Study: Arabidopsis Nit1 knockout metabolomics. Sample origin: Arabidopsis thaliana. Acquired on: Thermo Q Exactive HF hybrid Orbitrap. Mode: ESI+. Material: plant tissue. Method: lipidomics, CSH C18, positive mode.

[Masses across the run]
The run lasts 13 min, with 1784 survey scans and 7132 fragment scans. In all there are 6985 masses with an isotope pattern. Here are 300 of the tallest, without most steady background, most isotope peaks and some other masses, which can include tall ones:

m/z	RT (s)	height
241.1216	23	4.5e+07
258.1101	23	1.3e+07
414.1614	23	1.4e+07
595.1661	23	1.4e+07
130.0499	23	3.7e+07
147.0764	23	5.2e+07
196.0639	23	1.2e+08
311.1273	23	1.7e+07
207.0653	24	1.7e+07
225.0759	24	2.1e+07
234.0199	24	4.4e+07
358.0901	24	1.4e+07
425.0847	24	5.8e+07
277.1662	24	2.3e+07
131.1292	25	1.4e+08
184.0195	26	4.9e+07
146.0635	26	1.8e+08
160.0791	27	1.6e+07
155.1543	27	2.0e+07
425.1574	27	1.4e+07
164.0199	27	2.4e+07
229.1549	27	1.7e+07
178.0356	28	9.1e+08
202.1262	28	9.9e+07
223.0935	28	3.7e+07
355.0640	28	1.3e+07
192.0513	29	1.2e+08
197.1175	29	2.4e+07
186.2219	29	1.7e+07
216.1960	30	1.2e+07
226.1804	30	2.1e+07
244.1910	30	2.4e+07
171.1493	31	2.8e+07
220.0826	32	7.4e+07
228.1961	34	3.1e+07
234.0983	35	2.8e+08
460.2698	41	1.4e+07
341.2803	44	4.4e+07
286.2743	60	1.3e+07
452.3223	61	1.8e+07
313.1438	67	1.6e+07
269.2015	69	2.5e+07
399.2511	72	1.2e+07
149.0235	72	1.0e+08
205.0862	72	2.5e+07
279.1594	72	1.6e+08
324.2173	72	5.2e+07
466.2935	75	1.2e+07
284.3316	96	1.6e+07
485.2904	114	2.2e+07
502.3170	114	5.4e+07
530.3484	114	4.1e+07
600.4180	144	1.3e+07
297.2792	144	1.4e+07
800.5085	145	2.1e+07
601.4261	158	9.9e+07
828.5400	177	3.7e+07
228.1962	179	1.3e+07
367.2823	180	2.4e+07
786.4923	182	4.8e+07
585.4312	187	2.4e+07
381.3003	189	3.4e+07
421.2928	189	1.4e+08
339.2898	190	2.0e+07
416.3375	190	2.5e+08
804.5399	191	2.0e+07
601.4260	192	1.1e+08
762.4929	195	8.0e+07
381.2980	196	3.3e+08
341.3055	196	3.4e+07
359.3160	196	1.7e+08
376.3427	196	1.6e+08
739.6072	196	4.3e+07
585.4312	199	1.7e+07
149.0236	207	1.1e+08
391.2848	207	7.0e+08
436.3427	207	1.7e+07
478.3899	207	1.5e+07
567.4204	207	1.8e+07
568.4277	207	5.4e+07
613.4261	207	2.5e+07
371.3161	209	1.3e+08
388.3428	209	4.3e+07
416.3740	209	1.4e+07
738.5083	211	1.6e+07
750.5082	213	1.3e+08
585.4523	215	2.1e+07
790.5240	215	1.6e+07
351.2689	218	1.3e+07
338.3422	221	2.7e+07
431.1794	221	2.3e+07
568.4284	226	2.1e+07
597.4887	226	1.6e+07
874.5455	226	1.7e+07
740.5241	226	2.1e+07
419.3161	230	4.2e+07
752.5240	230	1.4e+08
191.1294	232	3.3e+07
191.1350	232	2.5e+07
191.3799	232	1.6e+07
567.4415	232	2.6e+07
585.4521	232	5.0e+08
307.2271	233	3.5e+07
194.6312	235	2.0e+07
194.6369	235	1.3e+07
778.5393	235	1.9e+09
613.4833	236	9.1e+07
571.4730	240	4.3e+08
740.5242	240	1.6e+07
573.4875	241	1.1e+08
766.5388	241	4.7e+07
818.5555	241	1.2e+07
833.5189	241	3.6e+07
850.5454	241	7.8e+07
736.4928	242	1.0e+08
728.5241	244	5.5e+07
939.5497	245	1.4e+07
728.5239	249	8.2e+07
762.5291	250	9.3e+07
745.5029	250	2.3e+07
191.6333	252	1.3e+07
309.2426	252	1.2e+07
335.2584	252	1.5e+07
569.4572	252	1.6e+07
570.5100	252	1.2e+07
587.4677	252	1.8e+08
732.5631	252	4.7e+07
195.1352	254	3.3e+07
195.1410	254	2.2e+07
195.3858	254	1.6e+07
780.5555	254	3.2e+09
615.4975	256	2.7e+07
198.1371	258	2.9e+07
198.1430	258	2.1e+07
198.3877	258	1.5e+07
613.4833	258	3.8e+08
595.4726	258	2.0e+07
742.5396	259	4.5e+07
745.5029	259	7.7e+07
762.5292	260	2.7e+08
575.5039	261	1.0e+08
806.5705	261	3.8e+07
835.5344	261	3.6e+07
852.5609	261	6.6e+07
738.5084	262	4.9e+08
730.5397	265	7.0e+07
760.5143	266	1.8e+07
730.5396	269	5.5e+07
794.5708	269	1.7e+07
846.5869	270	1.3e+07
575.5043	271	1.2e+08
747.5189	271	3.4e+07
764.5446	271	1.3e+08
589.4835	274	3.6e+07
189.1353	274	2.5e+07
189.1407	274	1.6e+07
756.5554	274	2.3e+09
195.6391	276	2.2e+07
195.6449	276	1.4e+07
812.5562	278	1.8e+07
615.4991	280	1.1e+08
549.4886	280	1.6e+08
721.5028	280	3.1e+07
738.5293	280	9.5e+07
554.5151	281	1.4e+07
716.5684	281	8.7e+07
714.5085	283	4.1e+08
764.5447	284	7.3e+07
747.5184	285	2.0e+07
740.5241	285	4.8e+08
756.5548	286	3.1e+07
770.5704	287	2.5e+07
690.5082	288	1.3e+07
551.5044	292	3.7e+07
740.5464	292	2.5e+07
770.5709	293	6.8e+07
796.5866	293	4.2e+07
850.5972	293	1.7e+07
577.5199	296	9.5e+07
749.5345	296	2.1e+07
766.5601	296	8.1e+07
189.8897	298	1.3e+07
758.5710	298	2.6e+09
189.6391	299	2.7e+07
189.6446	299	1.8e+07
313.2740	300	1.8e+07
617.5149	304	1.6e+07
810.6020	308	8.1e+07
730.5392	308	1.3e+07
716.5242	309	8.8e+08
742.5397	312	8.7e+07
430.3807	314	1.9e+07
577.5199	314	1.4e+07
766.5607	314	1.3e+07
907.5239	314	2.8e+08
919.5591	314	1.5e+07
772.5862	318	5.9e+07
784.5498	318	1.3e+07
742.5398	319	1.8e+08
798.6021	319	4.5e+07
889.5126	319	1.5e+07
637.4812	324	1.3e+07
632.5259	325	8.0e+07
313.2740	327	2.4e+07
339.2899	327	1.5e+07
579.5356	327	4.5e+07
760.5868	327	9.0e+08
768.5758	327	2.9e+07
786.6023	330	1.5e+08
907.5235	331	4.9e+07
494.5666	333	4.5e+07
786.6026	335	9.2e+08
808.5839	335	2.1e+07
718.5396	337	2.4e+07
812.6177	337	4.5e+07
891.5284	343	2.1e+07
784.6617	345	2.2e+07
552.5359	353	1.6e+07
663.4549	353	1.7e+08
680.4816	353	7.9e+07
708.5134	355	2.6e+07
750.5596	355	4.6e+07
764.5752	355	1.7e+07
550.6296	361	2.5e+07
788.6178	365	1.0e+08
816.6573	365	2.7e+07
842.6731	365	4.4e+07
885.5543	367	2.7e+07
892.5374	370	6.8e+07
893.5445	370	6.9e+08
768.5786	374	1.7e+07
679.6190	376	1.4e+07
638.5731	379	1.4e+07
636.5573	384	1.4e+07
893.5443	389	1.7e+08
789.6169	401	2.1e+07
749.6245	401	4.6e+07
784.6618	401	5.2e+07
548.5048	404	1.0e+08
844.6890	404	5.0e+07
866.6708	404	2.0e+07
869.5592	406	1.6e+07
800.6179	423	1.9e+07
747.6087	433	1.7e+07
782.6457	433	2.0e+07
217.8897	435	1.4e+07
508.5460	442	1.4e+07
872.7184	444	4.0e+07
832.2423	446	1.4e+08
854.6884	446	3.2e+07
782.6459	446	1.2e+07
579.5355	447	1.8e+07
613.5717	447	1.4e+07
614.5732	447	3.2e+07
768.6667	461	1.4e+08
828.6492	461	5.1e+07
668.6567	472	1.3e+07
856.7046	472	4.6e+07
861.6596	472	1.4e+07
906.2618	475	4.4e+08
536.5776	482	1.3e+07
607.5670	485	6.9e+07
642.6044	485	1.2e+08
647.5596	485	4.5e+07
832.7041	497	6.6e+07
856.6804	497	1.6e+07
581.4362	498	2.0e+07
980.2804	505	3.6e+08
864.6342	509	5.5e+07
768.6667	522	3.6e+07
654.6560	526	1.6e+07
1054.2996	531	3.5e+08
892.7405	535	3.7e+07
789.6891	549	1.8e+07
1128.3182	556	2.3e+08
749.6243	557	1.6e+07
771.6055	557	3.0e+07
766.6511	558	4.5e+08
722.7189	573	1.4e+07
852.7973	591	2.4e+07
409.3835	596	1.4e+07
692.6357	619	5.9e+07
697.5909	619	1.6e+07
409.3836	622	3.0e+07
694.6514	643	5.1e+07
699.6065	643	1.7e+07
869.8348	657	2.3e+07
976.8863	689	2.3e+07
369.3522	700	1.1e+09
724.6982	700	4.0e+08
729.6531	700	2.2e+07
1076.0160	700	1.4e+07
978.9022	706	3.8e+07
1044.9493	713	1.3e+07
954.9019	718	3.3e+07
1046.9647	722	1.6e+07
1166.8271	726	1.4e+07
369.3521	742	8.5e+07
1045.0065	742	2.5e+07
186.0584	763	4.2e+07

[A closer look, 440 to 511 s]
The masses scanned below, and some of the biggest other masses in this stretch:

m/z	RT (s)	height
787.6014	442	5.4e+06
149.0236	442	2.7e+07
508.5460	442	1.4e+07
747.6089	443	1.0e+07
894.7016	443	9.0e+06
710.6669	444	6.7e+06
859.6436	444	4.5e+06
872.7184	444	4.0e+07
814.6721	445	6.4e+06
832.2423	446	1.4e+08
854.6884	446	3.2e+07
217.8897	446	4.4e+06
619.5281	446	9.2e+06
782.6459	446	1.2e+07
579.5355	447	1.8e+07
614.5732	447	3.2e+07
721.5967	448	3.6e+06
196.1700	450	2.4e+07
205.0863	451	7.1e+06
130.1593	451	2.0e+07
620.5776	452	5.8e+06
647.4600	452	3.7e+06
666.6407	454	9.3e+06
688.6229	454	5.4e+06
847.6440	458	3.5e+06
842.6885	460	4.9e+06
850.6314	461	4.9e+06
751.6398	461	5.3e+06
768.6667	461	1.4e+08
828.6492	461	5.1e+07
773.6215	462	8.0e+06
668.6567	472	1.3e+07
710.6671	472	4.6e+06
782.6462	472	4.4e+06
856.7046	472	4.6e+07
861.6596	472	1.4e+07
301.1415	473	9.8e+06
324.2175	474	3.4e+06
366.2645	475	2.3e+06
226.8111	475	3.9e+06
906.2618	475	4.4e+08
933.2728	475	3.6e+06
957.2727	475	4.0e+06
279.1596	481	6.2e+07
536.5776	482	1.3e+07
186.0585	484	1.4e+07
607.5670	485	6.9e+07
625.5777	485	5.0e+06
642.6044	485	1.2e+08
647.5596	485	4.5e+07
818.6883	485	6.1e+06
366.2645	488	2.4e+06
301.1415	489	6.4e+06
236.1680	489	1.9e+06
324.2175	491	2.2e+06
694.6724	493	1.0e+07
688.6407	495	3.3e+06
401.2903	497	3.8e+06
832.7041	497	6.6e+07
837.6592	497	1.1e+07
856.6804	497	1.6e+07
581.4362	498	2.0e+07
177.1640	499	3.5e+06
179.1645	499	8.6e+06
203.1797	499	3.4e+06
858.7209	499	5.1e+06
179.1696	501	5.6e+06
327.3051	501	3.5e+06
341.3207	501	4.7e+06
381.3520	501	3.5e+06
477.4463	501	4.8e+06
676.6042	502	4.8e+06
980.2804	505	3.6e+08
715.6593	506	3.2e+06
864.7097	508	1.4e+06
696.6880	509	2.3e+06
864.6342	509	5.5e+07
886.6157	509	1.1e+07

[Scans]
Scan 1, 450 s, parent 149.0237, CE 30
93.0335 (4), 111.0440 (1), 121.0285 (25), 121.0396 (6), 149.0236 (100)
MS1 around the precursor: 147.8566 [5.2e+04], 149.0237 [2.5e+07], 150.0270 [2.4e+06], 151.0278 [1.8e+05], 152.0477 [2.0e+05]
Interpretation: Composition C8H5O3+; not identified further. Estimated probability 1.00.

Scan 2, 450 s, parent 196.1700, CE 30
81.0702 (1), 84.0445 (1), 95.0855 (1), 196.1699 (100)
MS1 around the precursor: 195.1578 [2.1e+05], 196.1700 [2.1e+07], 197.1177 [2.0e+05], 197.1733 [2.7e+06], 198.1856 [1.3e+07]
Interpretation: Composition C12H22NO+; not identified further. Estimated probability 1.00.

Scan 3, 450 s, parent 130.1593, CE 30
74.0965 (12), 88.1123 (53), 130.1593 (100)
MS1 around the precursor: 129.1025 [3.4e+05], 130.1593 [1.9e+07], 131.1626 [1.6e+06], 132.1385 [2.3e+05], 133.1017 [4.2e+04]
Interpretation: Composition C8H20N+; not identified further. Estimated probability 1.00. Likely class: Organonitrogen compounds.

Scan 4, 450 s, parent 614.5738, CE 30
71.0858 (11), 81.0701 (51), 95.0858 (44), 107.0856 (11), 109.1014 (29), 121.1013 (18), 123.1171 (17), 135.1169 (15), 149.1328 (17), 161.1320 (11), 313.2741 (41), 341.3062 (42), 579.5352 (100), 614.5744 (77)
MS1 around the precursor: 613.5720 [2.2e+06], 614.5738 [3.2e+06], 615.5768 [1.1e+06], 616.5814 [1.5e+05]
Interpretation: [M+NH4]+ of DG 16:0_18:0, C37H72O5 (rule-based lipid annotation).

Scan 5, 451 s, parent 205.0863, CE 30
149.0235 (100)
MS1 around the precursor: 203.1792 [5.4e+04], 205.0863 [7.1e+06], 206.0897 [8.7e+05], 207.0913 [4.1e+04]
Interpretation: Composition C12H13O3+; not identified further. Estimated probability 0.97.

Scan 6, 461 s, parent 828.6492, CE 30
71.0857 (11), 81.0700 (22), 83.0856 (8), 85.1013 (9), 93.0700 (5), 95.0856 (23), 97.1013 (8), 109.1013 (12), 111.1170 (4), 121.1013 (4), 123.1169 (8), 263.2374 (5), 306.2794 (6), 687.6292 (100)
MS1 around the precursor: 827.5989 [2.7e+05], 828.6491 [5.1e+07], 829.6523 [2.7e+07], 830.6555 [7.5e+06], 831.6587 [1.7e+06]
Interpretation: Fragments are those of a phosphatidylethanolamine. Mass fits PE 42:2, C47H90NO8P, as [M+H]+. Only the total of carbons and double bonds is known.

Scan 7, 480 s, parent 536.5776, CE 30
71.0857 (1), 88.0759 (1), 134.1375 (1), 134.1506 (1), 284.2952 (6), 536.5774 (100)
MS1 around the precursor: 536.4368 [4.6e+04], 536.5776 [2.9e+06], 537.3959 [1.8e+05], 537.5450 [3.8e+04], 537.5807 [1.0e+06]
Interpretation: Best ion formula, uncertain: C36H74NO+. Estimated probability 0.83. Likely class: Fatty Acyls.

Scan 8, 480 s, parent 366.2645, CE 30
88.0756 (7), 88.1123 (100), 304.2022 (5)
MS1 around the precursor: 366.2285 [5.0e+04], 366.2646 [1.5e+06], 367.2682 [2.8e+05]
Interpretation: Best ion formula, uncertain: C21H36NO4+. Estimated probability 0.68.

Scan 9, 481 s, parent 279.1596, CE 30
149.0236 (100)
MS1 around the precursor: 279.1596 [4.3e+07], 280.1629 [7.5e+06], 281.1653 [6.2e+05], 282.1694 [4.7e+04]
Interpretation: Tentatively Dibutyl phthalate, CCCCOC(=O)c1ccccc1C(=O)OCCCC or a related isomer (C16H22O4, [M+H]+). Estimated probability 0.61. Likely class: Benzene and substituted derivatives.
Possible structures for C16H22O4 [M+H]+ (probability):
  0.47 Dibutyl phthalate, CCCCOC(=O)c1ccccc1C(=O)OCCCC
  0.06 Diisobutyl phthalate, CC(C)COC(=O)c1ccccc1C(=O)OCC(C)C
  0.05 Octyl hydrogen phthalate, CCCCCCCCOC(=O)c1ccccc1C(=O)O
  0.42 other

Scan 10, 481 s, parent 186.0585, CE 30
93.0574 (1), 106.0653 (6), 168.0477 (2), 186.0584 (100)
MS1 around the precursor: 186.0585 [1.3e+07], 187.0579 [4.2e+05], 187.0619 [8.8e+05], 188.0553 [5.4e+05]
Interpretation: Mass differences fit H2O to 168.0477. Best ion formula, uncertain: C8H12NO2S+. This spectrum alone may not be enough to confirm it. Estimated probability 0.82.

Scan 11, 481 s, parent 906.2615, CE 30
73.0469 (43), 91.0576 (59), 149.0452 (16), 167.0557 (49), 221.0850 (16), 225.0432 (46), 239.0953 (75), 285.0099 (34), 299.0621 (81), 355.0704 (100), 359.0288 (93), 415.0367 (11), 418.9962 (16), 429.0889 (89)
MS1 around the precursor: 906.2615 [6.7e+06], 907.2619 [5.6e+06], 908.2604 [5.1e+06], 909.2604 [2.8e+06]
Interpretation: Likely siloxane background ion. Estimated probability 0.95.

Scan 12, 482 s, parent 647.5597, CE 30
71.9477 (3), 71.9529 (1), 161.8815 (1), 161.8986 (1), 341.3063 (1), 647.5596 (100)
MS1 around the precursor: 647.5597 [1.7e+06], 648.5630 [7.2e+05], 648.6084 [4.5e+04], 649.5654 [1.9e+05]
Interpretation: Composition C39H76NaO5+; not identified further. Another ion of the same compound would help confirm this.

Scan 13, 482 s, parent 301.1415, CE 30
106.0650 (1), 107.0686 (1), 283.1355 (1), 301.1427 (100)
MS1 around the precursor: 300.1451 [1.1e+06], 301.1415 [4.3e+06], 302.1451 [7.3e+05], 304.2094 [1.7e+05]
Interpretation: Best ion formula, uncertain: C16H22NaO4+. A better scan would help confirm this.

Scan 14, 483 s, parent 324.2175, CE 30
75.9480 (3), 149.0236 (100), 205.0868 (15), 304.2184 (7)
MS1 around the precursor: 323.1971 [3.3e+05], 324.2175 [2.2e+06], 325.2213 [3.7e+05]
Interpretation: C18H30NO4+; most likely C18H26O4 as [M+NH4]+. No structure assigned. Estimated probability 0.96. Likely class: Benzene and substituted derivatives.
Possible structures for C18H26O4 [M+NH4]+ (probability):
  0.13 1-O-butyl 2-O-hexyl benzene-1,2-dicarboxylate, CCCCCCOC(=O)c1ccccc1C(=O)OCCCC
  0.87 other

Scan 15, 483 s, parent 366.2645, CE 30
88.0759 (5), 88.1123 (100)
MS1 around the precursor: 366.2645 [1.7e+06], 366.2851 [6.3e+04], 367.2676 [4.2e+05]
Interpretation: Best ion formula, uncertain: C21H36NO4+. Estimated probability 0.85.
Possible structures for C21H35NO4 [M+H]+ (probability):
  0.07 CCCCCCCCCCCCNC(Cc1ccc(O)c(O)c1)C(=O)O
  0.93 other

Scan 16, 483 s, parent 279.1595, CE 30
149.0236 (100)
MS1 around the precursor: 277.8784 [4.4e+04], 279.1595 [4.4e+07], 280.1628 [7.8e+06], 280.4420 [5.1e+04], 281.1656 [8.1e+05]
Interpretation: Tentatively Dibutyl phthalate, CCCCOC(=O)c1ccccc1C(=O)OCCCC or a related isomer (C16H22O4, [M+H]+). Estimated probability 0.61. Likely class: Benzene and substituted derivatives.
Possible structures for C16H22O4 [M+H]+ (probability):
  0.48 Dibutyl phthalate, CCCCOC(=O)c1ccccc1C(=O)OCCCC
  0.06 Diisobutyl phthalate, CC(C)COC(=O)c1ccccc1C(=O)OCC(C)C
  0.05 Octyl hydrogen phthalate, CCCCCCCCOC(=O)c1ccccc1C(=O)O
  0.41 other

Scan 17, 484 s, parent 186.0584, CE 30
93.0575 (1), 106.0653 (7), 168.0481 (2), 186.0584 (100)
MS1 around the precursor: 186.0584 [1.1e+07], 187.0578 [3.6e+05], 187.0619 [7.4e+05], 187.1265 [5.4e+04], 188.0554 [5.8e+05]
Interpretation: Mass differences fit H2O to 168.0481. Best ion formula, uncertain: C8H12NO2S+. This spectrum alone may not be enough to confirm it. Estimated probability 0.81.

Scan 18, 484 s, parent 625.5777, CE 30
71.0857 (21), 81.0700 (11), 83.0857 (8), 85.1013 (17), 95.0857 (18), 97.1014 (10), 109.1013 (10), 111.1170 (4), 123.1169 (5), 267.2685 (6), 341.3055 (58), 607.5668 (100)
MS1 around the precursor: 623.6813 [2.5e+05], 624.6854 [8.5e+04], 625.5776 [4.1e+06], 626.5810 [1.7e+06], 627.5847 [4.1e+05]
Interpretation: Elutes with scan 12, and together they fit one molecule, C39H76O5, as [M+Na]+ there and [M+H]+ here. [M+H]+ of C39H76O5. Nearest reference: DG 18:0_18:0; the fit is partial.

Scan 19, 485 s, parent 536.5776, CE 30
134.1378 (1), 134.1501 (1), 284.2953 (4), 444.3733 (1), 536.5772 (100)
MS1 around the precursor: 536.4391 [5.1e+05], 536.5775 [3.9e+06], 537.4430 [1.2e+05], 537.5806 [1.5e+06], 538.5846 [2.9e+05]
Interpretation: C36H74NO+; most likely C36H73NO as [M+H]+. No structure assigned. Estimated probability 0.85.
Possible structures for C36H73NO [M+H]+ (probability):
  0.46 N-octadecyloctadecanamide, CCCCCCCCCCCCCCCCCCNC(=O)CCCCCCCCCCCCCCCCC
  0.08 16-methyl-N-(16-methylheptadecyl)heptadecanamide, CC(C)CCCCCCCCCCCCCCCNC(=O)CCCCCCCCCCCCCCC(C)C
  0.46 other

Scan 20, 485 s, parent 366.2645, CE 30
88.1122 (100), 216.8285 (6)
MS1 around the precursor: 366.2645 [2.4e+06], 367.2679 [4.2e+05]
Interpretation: Composition C21H36NO4+; not identified further. A better scan would help confirm this. Estimated probability 0.97.

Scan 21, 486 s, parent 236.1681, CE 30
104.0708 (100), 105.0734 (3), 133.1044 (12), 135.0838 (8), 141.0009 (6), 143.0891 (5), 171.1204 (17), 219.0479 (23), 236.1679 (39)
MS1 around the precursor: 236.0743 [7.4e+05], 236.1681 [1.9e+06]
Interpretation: Low-mass fragments fit 104.0708 C4H10NO2+. Tentative formulas, best first: C11H26NO2S+, score 0.73. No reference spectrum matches.

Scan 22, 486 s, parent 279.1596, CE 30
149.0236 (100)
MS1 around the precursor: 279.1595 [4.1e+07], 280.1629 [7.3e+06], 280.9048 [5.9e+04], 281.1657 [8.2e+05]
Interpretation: Tentatively Dibutyl phthalate, CCCCOC(=O)c1ccccc1C(=O)OCCCC or a related isomer (C16H22O4, [M+H]+). Estimated probability 0.62. Likely class: Benzene and substituted derivatives.
Possible structures for C16H22O4 [M+H]+ (probability):
  0.48 Dibutyl phthalate, CCCCOC(=O)c1ccccc1C(=O)OCCCC
  0.06 Diisobutyl phthalate, CC(C)COC(=O)c1ccccc1C(=O)OCC(C)C
  0.06 Octyl hydrogen phthalate, CCCCCCCCOC(=O)c1ccccc1C(=O)O
  0.40 other

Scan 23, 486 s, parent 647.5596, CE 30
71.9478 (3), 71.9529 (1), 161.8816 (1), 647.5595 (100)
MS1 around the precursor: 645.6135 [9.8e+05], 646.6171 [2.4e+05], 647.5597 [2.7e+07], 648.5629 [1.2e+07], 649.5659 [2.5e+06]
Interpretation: Elutes with scan 18, and the two masses fit one molecule, C39H76O5, as [M+H]+ there and [M+Na]+ here. So this ion is probably C39H76NaO5+.

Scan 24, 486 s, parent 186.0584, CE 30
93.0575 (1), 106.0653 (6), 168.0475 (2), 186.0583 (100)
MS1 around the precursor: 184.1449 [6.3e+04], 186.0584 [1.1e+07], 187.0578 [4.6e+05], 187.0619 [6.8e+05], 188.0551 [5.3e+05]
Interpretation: Mass differences fit H2O to 168.0475. Best ion formula, uncertain: C8H12NO2S+. This spectrum alone may not be enough to confirm it. Estimated probability 0.82.

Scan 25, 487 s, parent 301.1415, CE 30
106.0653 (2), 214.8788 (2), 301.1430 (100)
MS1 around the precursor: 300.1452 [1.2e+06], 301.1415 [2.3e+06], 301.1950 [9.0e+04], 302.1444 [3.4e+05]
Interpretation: Best ion formula, uncertain: C16H22NaO4+. A better scan would help confirm this.

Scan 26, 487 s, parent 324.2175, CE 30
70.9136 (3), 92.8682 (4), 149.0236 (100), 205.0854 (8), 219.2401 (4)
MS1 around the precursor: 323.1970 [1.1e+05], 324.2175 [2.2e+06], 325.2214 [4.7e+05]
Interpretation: Tentatively Dipentyl phthalate, CCCCCOC(=O)c1ccccc1C(=O)OCCCCC or a related isomer (C18H26O4, [M+NH4]+). Estimated probability 0.52. Likely class: Benzene and substituted derivatives.
Possible structures for C18H26O4 [M+NH4]+ (probability):
  0.11 Dipentyl phthalate, CCCCCOC(=O)c1ccccc1C(=O)OCCCCC
  0.89 other

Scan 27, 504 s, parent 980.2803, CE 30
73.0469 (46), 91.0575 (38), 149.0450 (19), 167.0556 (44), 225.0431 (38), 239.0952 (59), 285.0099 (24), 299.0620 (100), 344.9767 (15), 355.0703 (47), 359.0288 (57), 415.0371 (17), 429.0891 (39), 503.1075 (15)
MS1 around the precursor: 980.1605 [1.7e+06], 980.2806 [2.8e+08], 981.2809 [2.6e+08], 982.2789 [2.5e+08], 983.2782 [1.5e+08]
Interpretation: Likely siloxane background ion. Estimated probability 0.95.

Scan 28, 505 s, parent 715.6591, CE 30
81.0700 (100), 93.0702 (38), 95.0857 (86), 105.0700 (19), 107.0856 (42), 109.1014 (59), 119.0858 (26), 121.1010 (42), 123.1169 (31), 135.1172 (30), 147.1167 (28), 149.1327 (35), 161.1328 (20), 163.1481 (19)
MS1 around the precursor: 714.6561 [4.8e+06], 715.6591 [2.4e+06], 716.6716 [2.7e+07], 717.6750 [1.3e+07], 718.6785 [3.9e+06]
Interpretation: Low-mass fragments fit 121.1010 C9H13+, 109.1014 C8H13+, 107.0856 C8H11+, 95.0857 C7H11+, 81.0700 C6H9+. Tentative formulas, best first: C47H87O4+, score 0.22. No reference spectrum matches.

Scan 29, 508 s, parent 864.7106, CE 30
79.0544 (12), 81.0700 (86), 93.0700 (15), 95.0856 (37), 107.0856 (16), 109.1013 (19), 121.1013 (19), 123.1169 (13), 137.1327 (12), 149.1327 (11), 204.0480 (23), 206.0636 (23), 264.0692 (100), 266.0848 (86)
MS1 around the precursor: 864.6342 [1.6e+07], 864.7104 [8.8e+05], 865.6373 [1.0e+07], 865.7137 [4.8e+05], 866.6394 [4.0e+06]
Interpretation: Low-mass fragments fit 121.1013 C9H13+, 109.1013 C8H13+, 107.0856 C8H11+, 95.0856 C7H11+, 81.0700 C6H9+. No formula scored well. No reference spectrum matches. The spectrum may be mixed.

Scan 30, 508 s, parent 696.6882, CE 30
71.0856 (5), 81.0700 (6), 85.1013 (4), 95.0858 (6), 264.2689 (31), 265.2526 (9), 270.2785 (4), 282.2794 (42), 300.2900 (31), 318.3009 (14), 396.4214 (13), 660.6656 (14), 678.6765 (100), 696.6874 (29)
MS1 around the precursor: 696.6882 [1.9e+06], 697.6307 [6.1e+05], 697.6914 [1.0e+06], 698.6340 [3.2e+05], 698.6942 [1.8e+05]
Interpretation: Mass differences fit H2O to 678.6765, 2 H2O to 660.6656. Tentatively the lipid Cer 44:0;O3 (C44H89NO4, [M+H]+). Estimated probability 0.67.

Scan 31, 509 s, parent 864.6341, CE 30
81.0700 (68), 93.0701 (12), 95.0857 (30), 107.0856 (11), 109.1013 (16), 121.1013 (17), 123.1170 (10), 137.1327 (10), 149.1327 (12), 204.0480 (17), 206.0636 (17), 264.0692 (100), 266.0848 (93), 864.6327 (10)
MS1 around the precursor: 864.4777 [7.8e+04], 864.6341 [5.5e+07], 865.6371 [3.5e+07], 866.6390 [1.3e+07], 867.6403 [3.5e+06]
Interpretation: Low-mass fragments fit 149.1327 C11H17+, 121.1013 C9H13+, 109.1013 C8H13+, 95.0857 C7H11+, 81.0700 C6H9+. No formula scored well. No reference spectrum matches.

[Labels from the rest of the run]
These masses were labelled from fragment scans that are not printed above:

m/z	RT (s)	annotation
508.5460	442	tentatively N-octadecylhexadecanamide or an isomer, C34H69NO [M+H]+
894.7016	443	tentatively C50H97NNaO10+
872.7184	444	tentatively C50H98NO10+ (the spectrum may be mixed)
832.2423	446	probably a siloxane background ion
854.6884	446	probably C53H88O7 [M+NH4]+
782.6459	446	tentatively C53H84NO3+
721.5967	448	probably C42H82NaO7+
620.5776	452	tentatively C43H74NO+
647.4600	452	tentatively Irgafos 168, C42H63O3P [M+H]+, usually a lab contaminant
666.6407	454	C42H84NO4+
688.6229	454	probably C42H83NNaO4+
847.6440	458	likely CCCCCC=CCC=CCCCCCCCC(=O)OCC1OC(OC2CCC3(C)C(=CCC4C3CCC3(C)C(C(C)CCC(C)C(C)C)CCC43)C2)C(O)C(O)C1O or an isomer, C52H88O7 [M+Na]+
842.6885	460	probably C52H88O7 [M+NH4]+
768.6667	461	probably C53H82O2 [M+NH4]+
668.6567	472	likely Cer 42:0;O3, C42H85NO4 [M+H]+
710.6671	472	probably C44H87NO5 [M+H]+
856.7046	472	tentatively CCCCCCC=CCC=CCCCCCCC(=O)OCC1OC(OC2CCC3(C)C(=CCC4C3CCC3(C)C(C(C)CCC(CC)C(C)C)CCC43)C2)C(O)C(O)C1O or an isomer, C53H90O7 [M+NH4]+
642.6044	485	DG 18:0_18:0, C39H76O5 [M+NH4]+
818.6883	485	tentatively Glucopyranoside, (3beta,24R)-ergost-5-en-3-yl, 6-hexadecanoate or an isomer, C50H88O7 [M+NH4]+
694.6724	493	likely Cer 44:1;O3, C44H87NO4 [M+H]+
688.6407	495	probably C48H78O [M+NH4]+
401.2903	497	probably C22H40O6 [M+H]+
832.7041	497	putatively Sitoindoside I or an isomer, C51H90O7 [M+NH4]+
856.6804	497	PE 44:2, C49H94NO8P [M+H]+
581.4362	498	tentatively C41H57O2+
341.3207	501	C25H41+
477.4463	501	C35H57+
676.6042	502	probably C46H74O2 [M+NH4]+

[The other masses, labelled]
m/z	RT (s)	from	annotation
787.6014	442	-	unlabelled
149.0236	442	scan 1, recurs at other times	C8H5O3+ (perhaps background, or a peak's tail)
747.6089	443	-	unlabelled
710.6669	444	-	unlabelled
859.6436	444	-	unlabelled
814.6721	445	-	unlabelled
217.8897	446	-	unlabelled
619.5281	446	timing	probably [M+Na]+ of the molecule that gives 614.5732 (DG 16:0_18:0)
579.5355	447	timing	probably [M+H-H2O]+ of the molecule that gives 614.5732 (DG 16:0_18:0)
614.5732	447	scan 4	DG 16:0_18:0, C37H72O5 [M+NH4]+
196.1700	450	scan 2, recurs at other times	C12H22NO+ (perhaps background, or a peak's tail)
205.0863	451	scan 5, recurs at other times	C12H13O3+ (perhaps background, or a peak's tail)
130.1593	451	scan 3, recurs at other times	C8H20N+ (perhaps background, or a peak's tail)
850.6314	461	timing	probably [M+Na]+ of the molecule that gives 828.6492 (PE 42:2)
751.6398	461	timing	probably [M+H]+ of the molecule that gives 768.6667 (C53H82O2)
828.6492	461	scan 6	PE 42:2, C47H90NO8P [M+H]+
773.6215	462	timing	probably [M+Na]+ of the molecule that gives 768.6667 (C53H82O2)
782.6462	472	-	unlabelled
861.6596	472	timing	probably [M+Na]+ of the molecule that gives 856.7046 (C53H90O7)
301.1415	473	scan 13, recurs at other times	tentatively C16H22NaO4+ (perhaps background, or a peak's tail)
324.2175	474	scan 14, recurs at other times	probably C18H26O4 [M+NH4]+ (perhaps background, or a peak's tail)
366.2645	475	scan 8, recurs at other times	tentatively C21H36NO4+ (perhaps background, or a peak's tail)
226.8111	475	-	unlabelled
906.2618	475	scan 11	probably a siloxane background ion
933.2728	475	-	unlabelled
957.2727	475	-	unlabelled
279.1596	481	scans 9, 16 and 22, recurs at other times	tentatively Dibutyl phthalate or an isomer, C16H22O4 [M+H]+, usually a lab contaminant (perhaps background, or a peak's tail)
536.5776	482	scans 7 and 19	probably C36H73NO [M+H]+
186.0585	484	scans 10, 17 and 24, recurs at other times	tentatively C8H12NO2S+ (perhaps background, or a peak's tail)
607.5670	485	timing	probably [M+H-H2O]+ of the molecule that gives 642.6044 (DG 18:0_18:0)
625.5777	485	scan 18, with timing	probably [M+H]+ of the molecule that gives 642.6044 (DG 18:0_18:0)
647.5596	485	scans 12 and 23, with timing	probably [M+Na]+ of the molecule that gives 642.6044 (DG 18:0_18:0)
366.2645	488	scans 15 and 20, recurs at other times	tentatively C21H36NO4+ (perhaps background, or a peak's tail)
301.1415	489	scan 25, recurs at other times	tentatively C16H22NaO4+ (perhaps background, or a peak's tail)
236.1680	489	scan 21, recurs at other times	unlabelled (perhaps background, or a peak's tail)
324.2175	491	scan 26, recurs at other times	tentatively Dipentyl phthalate or an isomer, C18H26O4 [M+NH4]+, usually a lab contaminant (perhaps background, or a peak's tail)
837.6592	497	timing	probably [M+Na]+ of the molecule that gives 832.7041 (putatively Sitoindoside I or an isomer)
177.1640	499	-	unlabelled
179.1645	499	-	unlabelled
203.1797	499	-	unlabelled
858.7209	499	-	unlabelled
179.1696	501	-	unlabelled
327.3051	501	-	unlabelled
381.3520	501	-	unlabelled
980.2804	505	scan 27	probably a siloxane background ion
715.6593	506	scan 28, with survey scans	probably an isotope peak of 714.6562
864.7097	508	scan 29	unlabelled
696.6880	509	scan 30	tentatively Cer 44:0;O3, C44H89NO4 [M+H]+
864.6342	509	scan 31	unlabelled
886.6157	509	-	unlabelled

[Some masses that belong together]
- At 447 s, 3 masses probably come from one molecule, DG 16:0_18:0 (C37H72O5): 614.5732 [M+NH4]+, 619.5281 [M+Na]+ and 579.5355 [M+H-H2O]+.
- At 461 s, 2 masses probably come from one molecule, PE 42:2 (C47H90NO8P): 828.6492 [M+H]+ and 850.6314 [M+Na]+.
- At 461 s, 3 masses probably come from one molecule, C53H82O2: 768.6667 [M+NH4]+, 751.6398 [M+H]+ and 773.6215 [M+Na]+.
- At 472 s, 2 masses probably come from one molecule, tentatively CCCCCCC=CCC=CCCCCCCC(=O)OCC1OC(OC2CCC3(C)C(=CCC4C3CCC3(C)C(C(C)CCC(CC)C(C)C)CCC43)C2)C(O)C(O)C1O or an isomer (C53H90O7): 856.7046 [M+NH4]+ and 861.6596 [M+Na]+.
- At 485 s, 4 masses probably come from one molecule, DG 18:0_18:0 (C39H76O5): 642.6044 [M+NH4]+, 625.5777 [M+H]+, 647.5596 [M+Na]+ and 607.5670 [M+H-H2O]+.
- At 497 s, 2 masses probably come from one molecule, putatively Sitoindoside I or an isomer (C51H90O7): 832.7041 [M+NH4]+ and 837.6592 [M+Na]+.